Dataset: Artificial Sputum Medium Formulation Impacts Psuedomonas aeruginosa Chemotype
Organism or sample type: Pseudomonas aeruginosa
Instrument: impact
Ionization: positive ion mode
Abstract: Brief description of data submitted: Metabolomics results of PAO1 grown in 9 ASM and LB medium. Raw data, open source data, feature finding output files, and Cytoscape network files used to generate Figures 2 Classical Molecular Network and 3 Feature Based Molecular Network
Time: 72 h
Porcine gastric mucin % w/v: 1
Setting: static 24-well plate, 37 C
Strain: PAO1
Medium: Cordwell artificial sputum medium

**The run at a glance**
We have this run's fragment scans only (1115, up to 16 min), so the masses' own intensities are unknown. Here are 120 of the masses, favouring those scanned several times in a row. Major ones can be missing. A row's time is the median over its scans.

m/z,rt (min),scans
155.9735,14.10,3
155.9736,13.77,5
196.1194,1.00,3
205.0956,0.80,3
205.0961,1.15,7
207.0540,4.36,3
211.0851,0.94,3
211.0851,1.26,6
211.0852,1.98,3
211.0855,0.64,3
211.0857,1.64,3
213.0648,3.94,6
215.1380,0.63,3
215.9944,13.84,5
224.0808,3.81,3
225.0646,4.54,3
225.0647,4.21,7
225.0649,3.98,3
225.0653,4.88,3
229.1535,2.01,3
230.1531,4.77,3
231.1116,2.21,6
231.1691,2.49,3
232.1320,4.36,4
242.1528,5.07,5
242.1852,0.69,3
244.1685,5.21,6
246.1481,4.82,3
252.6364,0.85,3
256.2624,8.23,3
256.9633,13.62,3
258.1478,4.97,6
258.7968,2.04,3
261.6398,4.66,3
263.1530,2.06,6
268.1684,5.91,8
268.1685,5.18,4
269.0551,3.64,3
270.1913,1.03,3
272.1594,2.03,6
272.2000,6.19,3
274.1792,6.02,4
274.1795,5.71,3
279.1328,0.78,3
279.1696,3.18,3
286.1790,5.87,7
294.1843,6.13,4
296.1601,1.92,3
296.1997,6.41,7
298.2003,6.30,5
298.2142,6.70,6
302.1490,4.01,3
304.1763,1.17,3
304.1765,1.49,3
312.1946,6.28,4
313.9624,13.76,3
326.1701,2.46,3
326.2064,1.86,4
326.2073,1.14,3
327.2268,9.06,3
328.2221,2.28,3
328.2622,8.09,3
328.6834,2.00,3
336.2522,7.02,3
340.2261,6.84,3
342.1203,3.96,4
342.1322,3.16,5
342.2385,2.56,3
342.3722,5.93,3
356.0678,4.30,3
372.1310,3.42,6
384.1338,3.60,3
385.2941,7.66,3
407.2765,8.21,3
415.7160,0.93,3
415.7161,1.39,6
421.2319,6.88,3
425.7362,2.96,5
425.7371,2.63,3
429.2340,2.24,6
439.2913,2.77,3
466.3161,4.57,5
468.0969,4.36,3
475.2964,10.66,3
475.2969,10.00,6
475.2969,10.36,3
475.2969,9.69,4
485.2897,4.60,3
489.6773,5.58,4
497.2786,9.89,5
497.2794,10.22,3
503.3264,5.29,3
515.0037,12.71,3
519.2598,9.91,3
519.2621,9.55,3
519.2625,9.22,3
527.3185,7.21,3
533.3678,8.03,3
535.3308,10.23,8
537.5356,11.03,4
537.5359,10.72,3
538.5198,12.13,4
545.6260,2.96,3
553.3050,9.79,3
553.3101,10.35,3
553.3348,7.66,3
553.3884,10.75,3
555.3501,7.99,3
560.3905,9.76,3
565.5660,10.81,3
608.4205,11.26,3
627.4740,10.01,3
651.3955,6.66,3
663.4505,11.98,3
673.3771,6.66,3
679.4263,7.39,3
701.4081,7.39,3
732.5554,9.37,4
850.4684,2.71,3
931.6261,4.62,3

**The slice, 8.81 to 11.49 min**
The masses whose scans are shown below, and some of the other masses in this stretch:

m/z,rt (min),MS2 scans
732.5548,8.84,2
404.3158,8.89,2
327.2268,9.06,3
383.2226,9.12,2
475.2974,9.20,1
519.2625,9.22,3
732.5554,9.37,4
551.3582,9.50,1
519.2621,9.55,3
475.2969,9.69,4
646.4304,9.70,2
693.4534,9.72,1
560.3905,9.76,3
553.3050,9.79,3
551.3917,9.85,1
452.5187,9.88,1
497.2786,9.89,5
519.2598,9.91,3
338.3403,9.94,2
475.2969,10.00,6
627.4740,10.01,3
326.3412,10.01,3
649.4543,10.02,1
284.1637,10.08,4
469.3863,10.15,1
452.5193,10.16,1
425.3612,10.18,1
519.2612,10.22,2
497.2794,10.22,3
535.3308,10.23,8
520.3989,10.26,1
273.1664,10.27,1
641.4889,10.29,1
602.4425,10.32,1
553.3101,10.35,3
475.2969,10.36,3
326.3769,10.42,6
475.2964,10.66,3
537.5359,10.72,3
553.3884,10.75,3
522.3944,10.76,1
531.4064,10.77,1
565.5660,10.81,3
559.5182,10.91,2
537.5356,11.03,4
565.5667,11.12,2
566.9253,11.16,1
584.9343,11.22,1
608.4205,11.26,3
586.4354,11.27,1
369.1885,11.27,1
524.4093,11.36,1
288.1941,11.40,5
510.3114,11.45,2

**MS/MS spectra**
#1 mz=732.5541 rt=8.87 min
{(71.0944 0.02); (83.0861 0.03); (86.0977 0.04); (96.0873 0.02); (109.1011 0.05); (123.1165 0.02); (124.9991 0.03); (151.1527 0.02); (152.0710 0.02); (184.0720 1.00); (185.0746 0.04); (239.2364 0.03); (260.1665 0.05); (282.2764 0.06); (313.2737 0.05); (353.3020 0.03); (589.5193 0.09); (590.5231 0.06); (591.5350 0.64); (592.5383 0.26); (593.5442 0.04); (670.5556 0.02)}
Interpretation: Ion formula C40H79NO8P+; adduct and structure open. Estimated probability 0.99. Likely class: Glycerophospholipids.
Peaks: 109.1011 C8H13+; 184.0720 C5H15NO4P+; 282.2764 C18H36NO+; 313.2737 C19H37O3+; 589.5193 C38H69O4+; 590.5231 C34H73NO4P+ (C6H6O4 lost); 591.5350 C38H71O4+ (C2H8NO4P lost)

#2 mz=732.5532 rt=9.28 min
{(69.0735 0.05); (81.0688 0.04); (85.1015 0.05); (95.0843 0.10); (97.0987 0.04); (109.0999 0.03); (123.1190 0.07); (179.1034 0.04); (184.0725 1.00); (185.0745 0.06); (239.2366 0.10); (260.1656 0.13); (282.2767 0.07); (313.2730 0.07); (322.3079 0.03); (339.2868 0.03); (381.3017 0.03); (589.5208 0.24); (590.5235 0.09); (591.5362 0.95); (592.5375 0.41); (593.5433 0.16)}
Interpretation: Ion formula C40H79NO8P+; adduct and structure open. Estimated probability 0.99.
Peaks: 85.1015 C6H13+; 95.0843 C7H11+; 184.0725 C5H15NO4P+; 239.2366 C16H31O+; 282.2767 C18H36NO+; 313.2730 C19H37O3+

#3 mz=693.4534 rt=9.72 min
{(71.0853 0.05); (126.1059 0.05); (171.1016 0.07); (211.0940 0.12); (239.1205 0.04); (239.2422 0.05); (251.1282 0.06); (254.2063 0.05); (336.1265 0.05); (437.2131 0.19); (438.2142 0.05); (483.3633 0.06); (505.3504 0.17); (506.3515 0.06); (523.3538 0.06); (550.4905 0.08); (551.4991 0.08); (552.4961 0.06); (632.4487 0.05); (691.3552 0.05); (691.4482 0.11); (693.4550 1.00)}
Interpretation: Tentative composition C37H66NaO10+. A better scan would help confirm this.

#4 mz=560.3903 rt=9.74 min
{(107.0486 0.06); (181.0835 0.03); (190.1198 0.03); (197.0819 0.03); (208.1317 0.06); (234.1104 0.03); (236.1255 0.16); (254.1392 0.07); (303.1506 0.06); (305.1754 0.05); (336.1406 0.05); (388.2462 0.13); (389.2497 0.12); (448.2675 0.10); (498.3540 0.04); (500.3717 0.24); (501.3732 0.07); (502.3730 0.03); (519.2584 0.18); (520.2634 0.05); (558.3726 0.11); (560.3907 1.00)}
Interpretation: C31H55NNaO6+; most likely C31H55NO6 as [M+Na]+. No structure assigned. Estimated probability 0.79.
Peaks: 107.0486 C7H7O+; 181.0835 C8H14NaO3+; 190.1198 C10H17NNaO+; 197.0819 C13H11NO+•; 208.1317 C12H18NO2+; 236.1255 C11H19NNaO3+; 254.1392 C13H20NO4+; 336.1406 C15H23NNaO6+; 388.2462 C21H35NNaO4+ (C10H20O2 lost); 448.2675 C23H39NNaO6+ (C8H16 lost); 560.3907 C31H55NNaO6+ (precursor)

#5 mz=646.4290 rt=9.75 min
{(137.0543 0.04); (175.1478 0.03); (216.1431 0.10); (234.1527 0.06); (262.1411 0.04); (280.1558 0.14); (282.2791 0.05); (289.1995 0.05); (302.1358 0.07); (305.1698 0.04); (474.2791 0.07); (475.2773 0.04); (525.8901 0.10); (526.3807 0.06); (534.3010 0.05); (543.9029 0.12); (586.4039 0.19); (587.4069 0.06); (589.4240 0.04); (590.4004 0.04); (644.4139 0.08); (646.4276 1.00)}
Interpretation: Tentative composition C35H61NNaO8+. A better scan would help confirm this.

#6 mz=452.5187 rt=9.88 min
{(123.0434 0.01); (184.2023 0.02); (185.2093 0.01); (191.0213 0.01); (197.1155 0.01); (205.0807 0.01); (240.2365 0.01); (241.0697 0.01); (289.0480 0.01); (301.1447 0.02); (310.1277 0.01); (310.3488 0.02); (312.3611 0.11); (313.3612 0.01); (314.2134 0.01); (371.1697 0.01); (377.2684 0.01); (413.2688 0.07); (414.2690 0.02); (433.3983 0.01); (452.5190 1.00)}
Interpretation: [M]+ of C31H66N; a weak lead is tris-decyl(methyl)azanium, CCCCCCCCCC[N+](C)(CCCCCCCCCC)CCCCCCCCCC or something close to it.

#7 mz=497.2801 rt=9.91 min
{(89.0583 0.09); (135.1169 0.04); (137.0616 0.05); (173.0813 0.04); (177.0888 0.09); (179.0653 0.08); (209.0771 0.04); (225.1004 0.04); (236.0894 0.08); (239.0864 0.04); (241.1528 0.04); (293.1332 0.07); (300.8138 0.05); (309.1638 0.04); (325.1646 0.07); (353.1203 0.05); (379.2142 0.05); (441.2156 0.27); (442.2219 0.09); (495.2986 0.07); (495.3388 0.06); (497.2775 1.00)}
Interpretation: Tentative composition C24H41N4O5S+. A better scan would help confirm this. Estimated probability 0.53.
Candidates for C24H40N4O5S [M+H]+, with the chance of each: Cc1c(C)c(S(=O)(=O)NC(N)=NCCCC(N)C(=O)OC(C)(C)C)c(C)c2c1OC(C)(C)CC2, p=0.25; Cc1c(C)c(S(=O)(=O)NC(N)=NCCCCNC(=O)OC(C)(C)C)c(C)c2c1OC(C)(C)CC2, p=0.03; something else, p=0.72
Peaks: 135.1169 C10H15+; 137.0616 C5H13O2S+; 173.0813 C9H9N4+; 177.0888 C9H11N3O+•; 179.0653 C5H11N2O5+; 241.1528 C12H21N2O3+; 379.2142 C19H31N4O2S+ (C5H10O3 lost); 441.2156 C20H33N4O5S+ (C4H8 lost); 497.2775 C24H41N4O5S+ (precursor)

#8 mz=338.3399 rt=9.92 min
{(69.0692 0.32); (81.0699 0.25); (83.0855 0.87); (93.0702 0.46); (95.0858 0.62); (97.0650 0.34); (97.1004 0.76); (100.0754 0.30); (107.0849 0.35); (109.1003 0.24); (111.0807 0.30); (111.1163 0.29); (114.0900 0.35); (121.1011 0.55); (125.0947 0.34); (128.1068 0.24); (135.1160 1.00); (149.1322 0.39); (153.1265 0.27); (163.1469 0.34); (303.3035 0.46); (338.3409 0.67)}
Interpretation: C22H44NO+; most likely C22H43NO as [M+H]+. No structure assigned. Estimated probability 0.95.
Peaks: 69.0692 C5H9+; 81.0699 C6H9+; 83.0855 C6H11+; 93.0702 C7H9+; 95.0858 C7H11+; 97.0650 C6H9O+; 97.1004 C7H13+; 100.0754 C5H10NO+; 107.0849 C8H11+; 109.1003 C8H13+; 111.0807 C7H11O+; 111.1163 C8H15+; 114.0900 C6H12NO+; 121.1011 C9H13+; 125.0947 C8H13O+; 128.1068 C7H14NO+; 135.1160 C10H15+; 149.1322 C11H17+; 153.1265 C10H17O+ (C12H27N lost); 163.1469 C12H19+; 303.3035 C22H39+ (H2O + NH3 lost); 338.3409 C22H44NO+ (precursor)

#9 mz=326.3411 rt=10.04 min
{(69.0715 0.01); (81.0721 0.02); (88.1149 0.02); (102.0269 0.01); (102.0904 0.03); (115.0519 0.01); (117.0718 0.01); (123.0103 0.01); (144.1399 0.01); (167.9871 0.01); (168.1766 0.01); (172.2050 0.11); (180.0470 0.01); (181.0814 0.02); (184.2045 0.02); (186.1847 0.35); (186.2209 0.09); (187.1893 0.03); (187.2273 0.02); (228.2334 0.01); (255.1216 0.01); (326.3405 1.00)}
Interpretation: Tentative composition C21H44NO+. A better scan would help confirm this. Estimated probability 0.74.
Peaks: 102.0904 C5H12NO+; 172.2050 C11H26N+ (C10H18O lost); 184.2045 C12H26N+ (C9H18O lost); 186.1847 C11H24NO+ (C10H20 lost); 186.2209 C12H28N+ (C9H16O lost); 326.3405 C21H44NO+ (precursor)

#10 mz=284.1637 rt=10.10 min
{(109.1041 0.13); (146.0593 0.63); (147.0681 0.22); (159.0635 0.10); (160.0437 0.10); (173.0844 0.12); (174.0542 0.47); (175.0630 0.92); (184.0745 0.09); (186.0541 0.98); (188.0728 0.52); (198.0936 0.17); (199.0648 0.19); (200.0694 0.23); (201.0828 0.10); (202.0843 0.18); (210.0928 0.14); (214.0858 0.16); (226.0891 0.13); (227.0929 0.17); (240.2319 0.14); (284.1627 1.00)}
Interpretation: Tentative composition C18H22NO2+. This spectrum alone may not be enough to confirm it. Estimated probability 0.53.
Peaks: 146.0593 C9H8NO+ (C9H14O lost); 147.0681 C9H9NO+•; 174.0542 C10H8NO2+ (C8H14 lost); 175.0630 C10H9NO2+•; 186.0541 C11H8NO2+ (C7H14 lost); 200.0694 C12H10NO2+ (C6H12 lost); 202.0843 C12H12NO2+ (C6H10 lost); 214.0858 C13H12NO2+ (C5H10 lost); 227.0929 C14H13NO2+•; 284.1627 C18H22NO2+ (precursor)

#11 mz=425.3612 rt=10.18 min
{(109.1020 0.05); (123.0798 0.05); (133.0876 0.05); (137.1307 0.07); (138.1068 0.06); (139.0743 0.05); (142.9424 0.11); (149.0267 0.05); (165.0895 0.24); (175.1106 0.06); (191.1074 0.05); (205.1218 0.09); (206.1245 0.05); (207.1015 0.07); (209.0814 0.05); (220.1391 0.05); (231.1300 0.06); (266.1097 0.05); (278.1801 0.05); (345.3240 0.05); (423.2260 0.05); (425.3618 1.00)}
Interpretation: Tentative composition C26H49O4+. A better scan would help confirm this.

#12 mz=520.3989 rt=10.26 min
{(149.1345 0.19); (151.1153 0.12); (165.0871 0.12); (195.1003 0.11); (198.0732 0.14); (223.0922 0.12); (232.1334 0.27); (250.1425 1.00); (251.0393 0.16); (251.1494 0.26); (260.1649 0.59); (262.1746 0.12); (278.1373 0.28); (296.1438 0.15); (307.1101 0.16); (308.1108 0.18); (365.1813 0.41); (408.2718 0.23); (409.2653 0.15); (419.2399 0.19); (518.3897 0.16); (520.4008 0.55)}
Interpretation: Tentative composition C28H58NO5S+. A better scan would help confirm this.

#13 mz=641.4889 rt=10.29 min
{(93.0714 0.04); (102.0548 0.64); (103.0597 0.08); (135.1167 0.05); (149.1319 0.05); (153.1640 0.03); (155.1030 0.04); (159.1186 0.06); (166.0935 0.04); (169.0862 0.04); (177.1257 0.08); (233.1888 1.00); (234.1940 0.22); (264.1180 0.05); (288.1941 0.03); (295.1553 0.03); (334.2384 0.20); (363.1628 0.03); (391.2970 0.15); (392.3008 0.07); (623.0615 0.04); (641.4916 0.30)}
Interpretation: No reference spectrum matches. Formula: undetermined. By mass alone: 135.1167 C10H15+, 102.0548 C4H8NO2+.

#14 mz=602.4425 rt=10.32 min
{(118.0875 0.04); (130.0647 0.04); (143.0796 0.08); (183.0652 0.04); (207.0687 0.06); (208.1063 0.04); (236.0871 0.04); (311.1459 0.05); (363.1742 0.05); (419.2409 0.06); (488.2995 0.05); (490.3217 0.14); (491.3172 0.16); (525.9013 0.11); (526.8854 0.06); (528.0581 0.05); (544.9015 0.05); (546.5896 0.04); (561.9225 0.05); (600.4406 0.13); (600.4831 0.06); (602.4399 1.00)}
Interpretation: Tentative composition C36H60NO6+. A better scan would help confirm this.

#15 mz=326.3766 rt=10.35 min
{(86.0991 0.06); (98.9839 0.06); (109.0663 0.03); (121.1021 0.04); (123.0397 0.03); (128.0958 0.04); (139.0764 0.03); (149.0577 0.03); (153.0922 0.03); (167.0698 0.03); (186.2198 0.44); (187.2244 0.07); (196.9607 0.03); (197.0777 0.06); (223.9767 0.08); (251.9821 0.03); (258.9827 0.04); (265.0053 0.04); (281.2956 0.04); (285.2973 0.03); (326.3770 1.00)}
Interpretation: [M]+ of C22H48N; a weak lead is Didecyl-dimethylammonium, CCCCCCCCCC[N+](C)(C)CCCCCCCCCC or something close to it. Estimated probability 0.58. Likely class: Organonitrogen compounds.
Candidates for C22H48N [M]+, with the chance of each: Didecyl-dimethylammonium, CCCCCCCCCC[N+](C)(C)CCCCCCCCCC, p=0.34; something else, p=0.66
Peaks: 186.2198 C12H28N+ (C10H20 lost); 326.3770 C22H48N+ (precursor)

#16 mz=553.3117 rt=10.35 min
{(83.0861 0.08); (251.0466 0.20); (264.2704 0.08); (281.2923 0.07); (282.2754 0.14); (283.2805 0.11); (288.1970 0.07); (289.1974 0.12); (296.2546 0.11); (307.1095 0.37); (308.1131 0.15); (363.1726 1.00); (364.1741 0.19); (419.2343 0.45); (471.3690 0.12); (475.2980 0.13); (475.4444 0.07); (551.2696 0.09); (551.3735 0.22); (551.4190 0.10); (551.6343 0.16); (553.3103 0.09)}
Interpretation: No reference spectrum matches. Formula: undetermined. By mass alone: 83.0861 C6H11+.

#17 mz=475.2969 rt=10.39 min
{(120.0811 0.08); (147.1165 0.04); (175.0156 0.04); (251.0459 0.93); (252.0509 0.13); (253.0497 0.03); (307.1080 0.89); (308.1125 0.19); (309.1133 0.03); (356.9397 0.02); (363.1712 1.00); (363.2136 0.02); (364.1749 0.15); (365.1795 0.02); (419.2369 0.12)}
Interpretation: C28H44O4P+; most likely C28H43O4P as [M+H]+. No structure assigned. Estimated probability 0.90. Likely class: Organic phosphoric acids and derivatives.
Peaks: 251.0459 C12H12O4P+; 307.1080 C16H20O4P+ (C12H24 lost); 363.1712 C20H28O4P+ (C8H16 lost)

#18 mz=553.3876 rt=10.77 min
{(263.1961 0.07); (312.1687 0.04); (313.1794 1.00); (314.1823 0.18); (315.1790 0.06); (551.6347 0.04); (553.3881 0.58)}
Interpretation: C30H58NaO5S+; most likely C30H58O5S as [M+Na]+. No structure assigned. Estimated probability 0.71.
Candidates for C30H58O5S [M+Na]+, with the chance of each: Didodecyl 3,3'-sulphinylbispropionate, CCCCCCCCCCCCOC(=O)CC[S+]([O-])CCC(=O)OCCCCCCCCCCCC, p=0.37; something else, p=0.63
Peaks: 263.1961 C15H28NaO2+; 313.1794 C15H30NaO3S+; 553.3881 C30H58NaO5S+ (precursor)

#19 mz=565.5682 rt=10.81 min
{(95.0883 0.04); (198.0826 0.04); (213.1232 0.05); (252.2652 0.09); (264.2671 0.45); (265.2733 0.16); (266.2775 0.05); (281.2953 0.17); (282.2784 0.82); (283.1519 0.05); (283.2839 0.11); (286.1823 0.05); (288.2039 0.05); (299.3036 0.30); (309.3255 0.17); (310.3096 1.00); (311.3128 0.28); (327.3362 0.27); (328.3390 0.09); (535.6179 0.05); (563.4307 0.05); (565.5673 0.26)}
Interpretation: [M+H]+ of C36H72N2O2; a weak lead is N-[2-(hexadecanoylamino)ethyl]octadecanamide, CCCCCCCCCCCCCCCCCC(=O)NCCNC(=O)CCCCCCCCCCCCCCC or something close to it. Estimated probability 0.70.
Peaks: 264.2671 C18H34N+; 281.2953 C18H37N2+; 282.2784 C18H36NO+; 299.3036 C18H39N2O+; 309.3255 C20H41N2+; 310.3096 C20H40NO+; 327.3362 C20H43N2O+; 565.5673 C36H73N2O2+ (precursor)

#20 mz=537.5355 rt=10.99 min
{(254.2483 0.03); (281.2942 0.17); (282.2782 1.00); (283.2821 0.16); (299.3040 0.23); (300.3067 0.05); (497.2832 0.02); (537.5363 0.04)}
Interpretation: [M+H]+ of C34H68N2O2; a weak lead is N-[2-(hexadecanoylamino)ethyl]hexadecanamide, CCCCCCCCCCCCCCCC(=O)NCCNC(=O)CCCCCCCCCCCCCCC or something close to it. Estimated probability 0.68. Likely class: Fatty Acyls.
Peaks: 281.2942 C18H37N2+; 282.2782 C18H36NO+; 299.3040 C18H39N2O+; 537.5363 C34H69N2O2+ (precursor)

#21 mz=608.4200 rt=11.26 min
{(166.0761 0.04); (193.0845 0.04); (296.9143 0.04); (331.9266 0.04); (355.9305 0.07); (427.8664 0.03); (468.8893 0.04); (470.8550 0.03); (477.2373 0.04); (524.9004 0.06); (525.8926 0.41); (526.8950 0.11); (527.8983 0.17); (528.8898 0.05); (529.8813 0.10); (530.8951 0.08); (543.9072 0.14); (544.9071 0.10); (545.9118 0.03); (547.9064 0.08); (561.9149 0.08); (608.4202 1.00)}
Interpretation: Tentative composition C36H60NNaO3P+. Another ion of the same compound would help confirm this.

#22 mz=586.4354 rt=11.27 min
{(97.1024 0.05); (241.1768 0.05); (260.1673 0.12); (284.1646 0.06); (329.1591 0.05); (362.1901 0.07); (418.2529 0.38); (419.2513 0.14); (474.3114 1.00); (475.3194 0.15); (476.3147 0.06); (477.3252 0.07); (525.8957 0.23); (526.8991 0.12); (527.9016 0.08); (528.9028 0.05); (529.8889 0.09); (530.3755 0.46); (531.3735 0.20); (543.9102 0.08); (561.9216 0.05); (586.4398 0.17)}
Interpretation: C36H61NO3P+; most likely C36H60NO3P as [M+H]+. No structure assigned. A better scan would help confirm this. Estimated probability 0.77.
Candidates for C36H60NO3P [M+H]+, with the chance of each: CCCCN(CCCC)P(=O)(Oc1ccc(C(C)(C)C)cc1C(C)(C)C)Oc1ccc(C(C)(C)C)cc1C(C)(C)C (in silico), p=0.09; CC(C)(C)c1cc(C(C)(C)C)c(OP(N)(=O)Oc2c(C(C)(C)C)cc(C(C)(C)C)cc2C(C)(C)C)c(C(C)(C)C)c1 (in silico), p=0.03; something else, p=0.88
Peaks: 474.3114 C28H45NO3P+ (C8H16 lost); 475.3194 C28H46NO3P+•; 530.3755 C32H53NO3P+ (C4H8 lost); 586.4398 C36H61NO3P+ (precursor)

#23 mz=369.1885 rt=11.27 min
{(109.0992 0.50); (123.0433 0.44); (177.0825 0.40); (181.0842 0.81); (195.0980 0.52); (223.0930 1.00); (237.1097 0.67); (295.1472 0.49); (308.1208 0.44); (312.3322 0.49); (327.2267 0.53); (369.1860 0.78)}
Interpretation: Tentative composition C19H29O7+.

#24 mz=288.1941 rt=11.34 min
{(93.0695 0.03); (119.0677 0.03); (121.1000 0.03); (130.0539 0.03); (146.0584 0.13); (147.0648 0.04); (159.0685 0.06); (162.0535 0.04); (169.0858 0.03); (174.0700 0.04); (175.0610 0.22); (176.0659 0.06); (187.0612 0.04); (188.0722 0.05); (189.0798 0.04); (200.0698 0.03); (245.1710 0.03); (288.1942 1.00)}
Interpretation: Ion formula C18H26NO2+; adduct and structure open. A better scan would help confirm this.

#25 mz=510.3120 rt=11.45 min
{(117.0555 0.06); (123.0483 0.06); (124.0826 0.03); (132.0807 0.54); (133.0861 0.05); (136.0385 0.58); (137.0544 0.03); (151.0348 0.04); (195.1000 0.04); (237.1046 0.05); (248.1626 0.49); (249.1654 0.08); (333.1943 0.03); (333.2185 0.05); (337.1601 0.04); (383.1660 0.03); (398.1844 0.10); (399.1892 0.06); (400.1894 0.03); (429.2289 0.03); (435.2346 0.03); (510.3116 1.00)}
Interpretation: [M+H]+ of C33H39N3O2, probably Cyasorb, CCCCCCCCOc1ccc(-c2nc(-c3ccc(C)cc3C)nc(-c3ccc(C)cc3C)n2)c(O)c1. Estimated probability 0.78. Likely class: Phenol ethers.
Candidates for C33H39N3O2 [M+H]+, with the chance of each: Cyasorb, CCCCCCCCOc1ccc(-c2nc(-c3ccc(C)cc3C)nc(-c3ccc(C)cc3C)n2)c(O)c1, p=0.78; CCCCC(CC)COc1ccc(-c2nc(-c3ccc(C)cc3C)nc(-c3ccc(C)cc3C)n2)c(O)c1, p=0.03; something else, p=0.19
Peaks: 132.0807 C9H10N+; 136.0385 C7H6NO2+; 248.1626 C15H22NO2+; 333.1943 C22H25N2O+ (C11H15NO lost); 398.1844 C25H24N3O2+ (C8H16 lost); 429.2289 C31H29N2+; 510.3116 C33H40N3O2+ (precursor)

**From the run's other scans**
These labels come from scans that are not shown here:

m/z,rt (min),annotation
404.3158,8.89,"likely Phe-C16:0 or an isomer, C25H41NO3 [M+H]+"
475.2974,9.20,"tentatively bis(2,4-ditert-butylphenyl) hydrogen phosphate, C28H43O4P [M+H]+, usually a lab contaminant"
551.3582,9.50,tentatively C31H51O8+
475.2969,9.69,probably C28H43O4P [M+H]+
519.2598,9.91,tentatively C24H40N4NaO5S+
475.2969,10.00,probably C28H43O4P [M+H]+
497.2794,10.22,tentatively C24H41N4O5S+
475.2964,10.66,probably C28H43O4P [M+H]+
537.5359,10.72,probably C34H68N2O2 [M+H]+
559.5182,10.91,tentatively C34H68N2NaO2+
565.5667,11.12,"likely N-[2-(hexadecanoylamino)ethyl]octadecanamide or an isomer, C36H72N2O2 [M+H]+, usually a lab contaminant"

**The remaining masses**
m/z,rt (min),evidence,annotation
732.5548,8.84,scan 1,C40H79NO8P+
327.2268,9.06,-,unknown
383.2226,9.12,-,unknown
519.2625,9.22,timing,"probably [M+2Na-H]+ of the molecule that gives 475.2974 (C28H43O4P), usually a lab contaminant"
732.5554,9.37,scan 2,C40H79NO8P+
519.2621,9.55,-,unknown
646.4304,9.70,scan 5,tentatively C35H61NNaO8+
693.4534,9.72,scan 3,tentatively C37H66NaO10+
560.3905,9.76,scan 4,probably C31H55NO6 [M+Na]+
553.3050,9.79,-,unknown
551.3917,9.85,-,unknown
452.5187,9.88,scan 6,"tentatively tris-decyl(methyl)azanium or an isomer, C31H66N [M]+, usually a lab contaminant"
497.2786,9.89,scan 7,tentatively C24H41N4O5S+
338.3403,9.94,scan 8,probably C22H43NO [M+H]+
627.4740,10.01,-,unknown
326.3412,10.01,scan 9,tentatively C21H44NO+
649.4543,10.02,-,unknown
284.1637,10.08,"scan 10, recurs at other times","tentatively C18H22NO2+ (perhaps background, or a peak's tail)"
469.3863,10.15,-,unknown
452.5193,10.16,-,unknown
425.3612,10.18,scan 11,tentatively C26H49O4+
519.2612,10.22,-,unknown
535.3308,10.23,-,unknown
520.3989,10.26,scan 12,tentatively C28H58NO5S+
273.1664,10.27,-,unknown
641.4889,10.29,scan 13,unknown
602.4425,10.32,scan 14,tentatively C36H60NO6+
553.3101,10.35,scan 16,unknown
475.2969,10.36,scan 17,probably C28H43O4P [M+H]+
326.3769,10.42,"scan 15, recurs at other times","tentatively Didecyl-dimethylammonium or an isomer, C22H48N [M]+, usually a lab contaminant (perhaps background, or a peak's tail)"
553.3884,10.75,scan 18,probably C30H58O5S [M+Na]+
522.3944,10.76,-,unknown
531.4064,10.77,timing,probably [M+H]+ of the molecule that gives 553.3884 (C30H58O5S)
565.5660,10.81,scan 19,"tentatively N-[2-(hexadecanoylamino)ethyl]octadecanamide or an isomer, C36H72N2O2 [M+H]+, usually a lab contaminant"
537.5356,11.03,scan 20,"tentatively N-[2-(hexadecanoylamino)ethyl]hexadecanamide or an isomer, C34H68N2O2 [M+H]+, usually a lab contaminant"
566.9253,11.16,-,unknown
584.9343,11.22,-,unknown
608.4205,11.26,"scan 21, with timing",probably [M+Na]+ of the molecule that gives 586.4354 (C36H60NO3P)
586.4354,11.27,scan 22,probably C36H60NO3P [M+H]+
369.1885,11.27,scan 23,tentatively C19H29O7+
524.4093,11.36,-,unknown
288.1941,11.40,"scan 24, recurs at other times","probably C18H26NO2+ (perhaps background, or a peak's tail)"
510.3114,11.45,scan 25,"likely Cyasorb, C33H39N3O2 [M+H]+, usually a lab contaminant"

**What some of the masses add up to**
- At 9.20 min, 2 masses probably come from one molecule, tentatively bis(2,4-ditert-butylphenyl) hydrogen phosphate (C28H43O4P), usually a lab contaminant: 475.2974 [M+H]+ and 519.2625 [M+2Na-H]+.
- At 10.75 min, 2 masses probably come from one molecule, C30H58O5S: 553.3884 [M+Na]+ and 531.4064 [M+H]+.
- At 11.27 min, 2 masses probably come from one molecule, C36H60NO3P: 586.4354 [M+H]+ and 608.4205 [M+Na]+.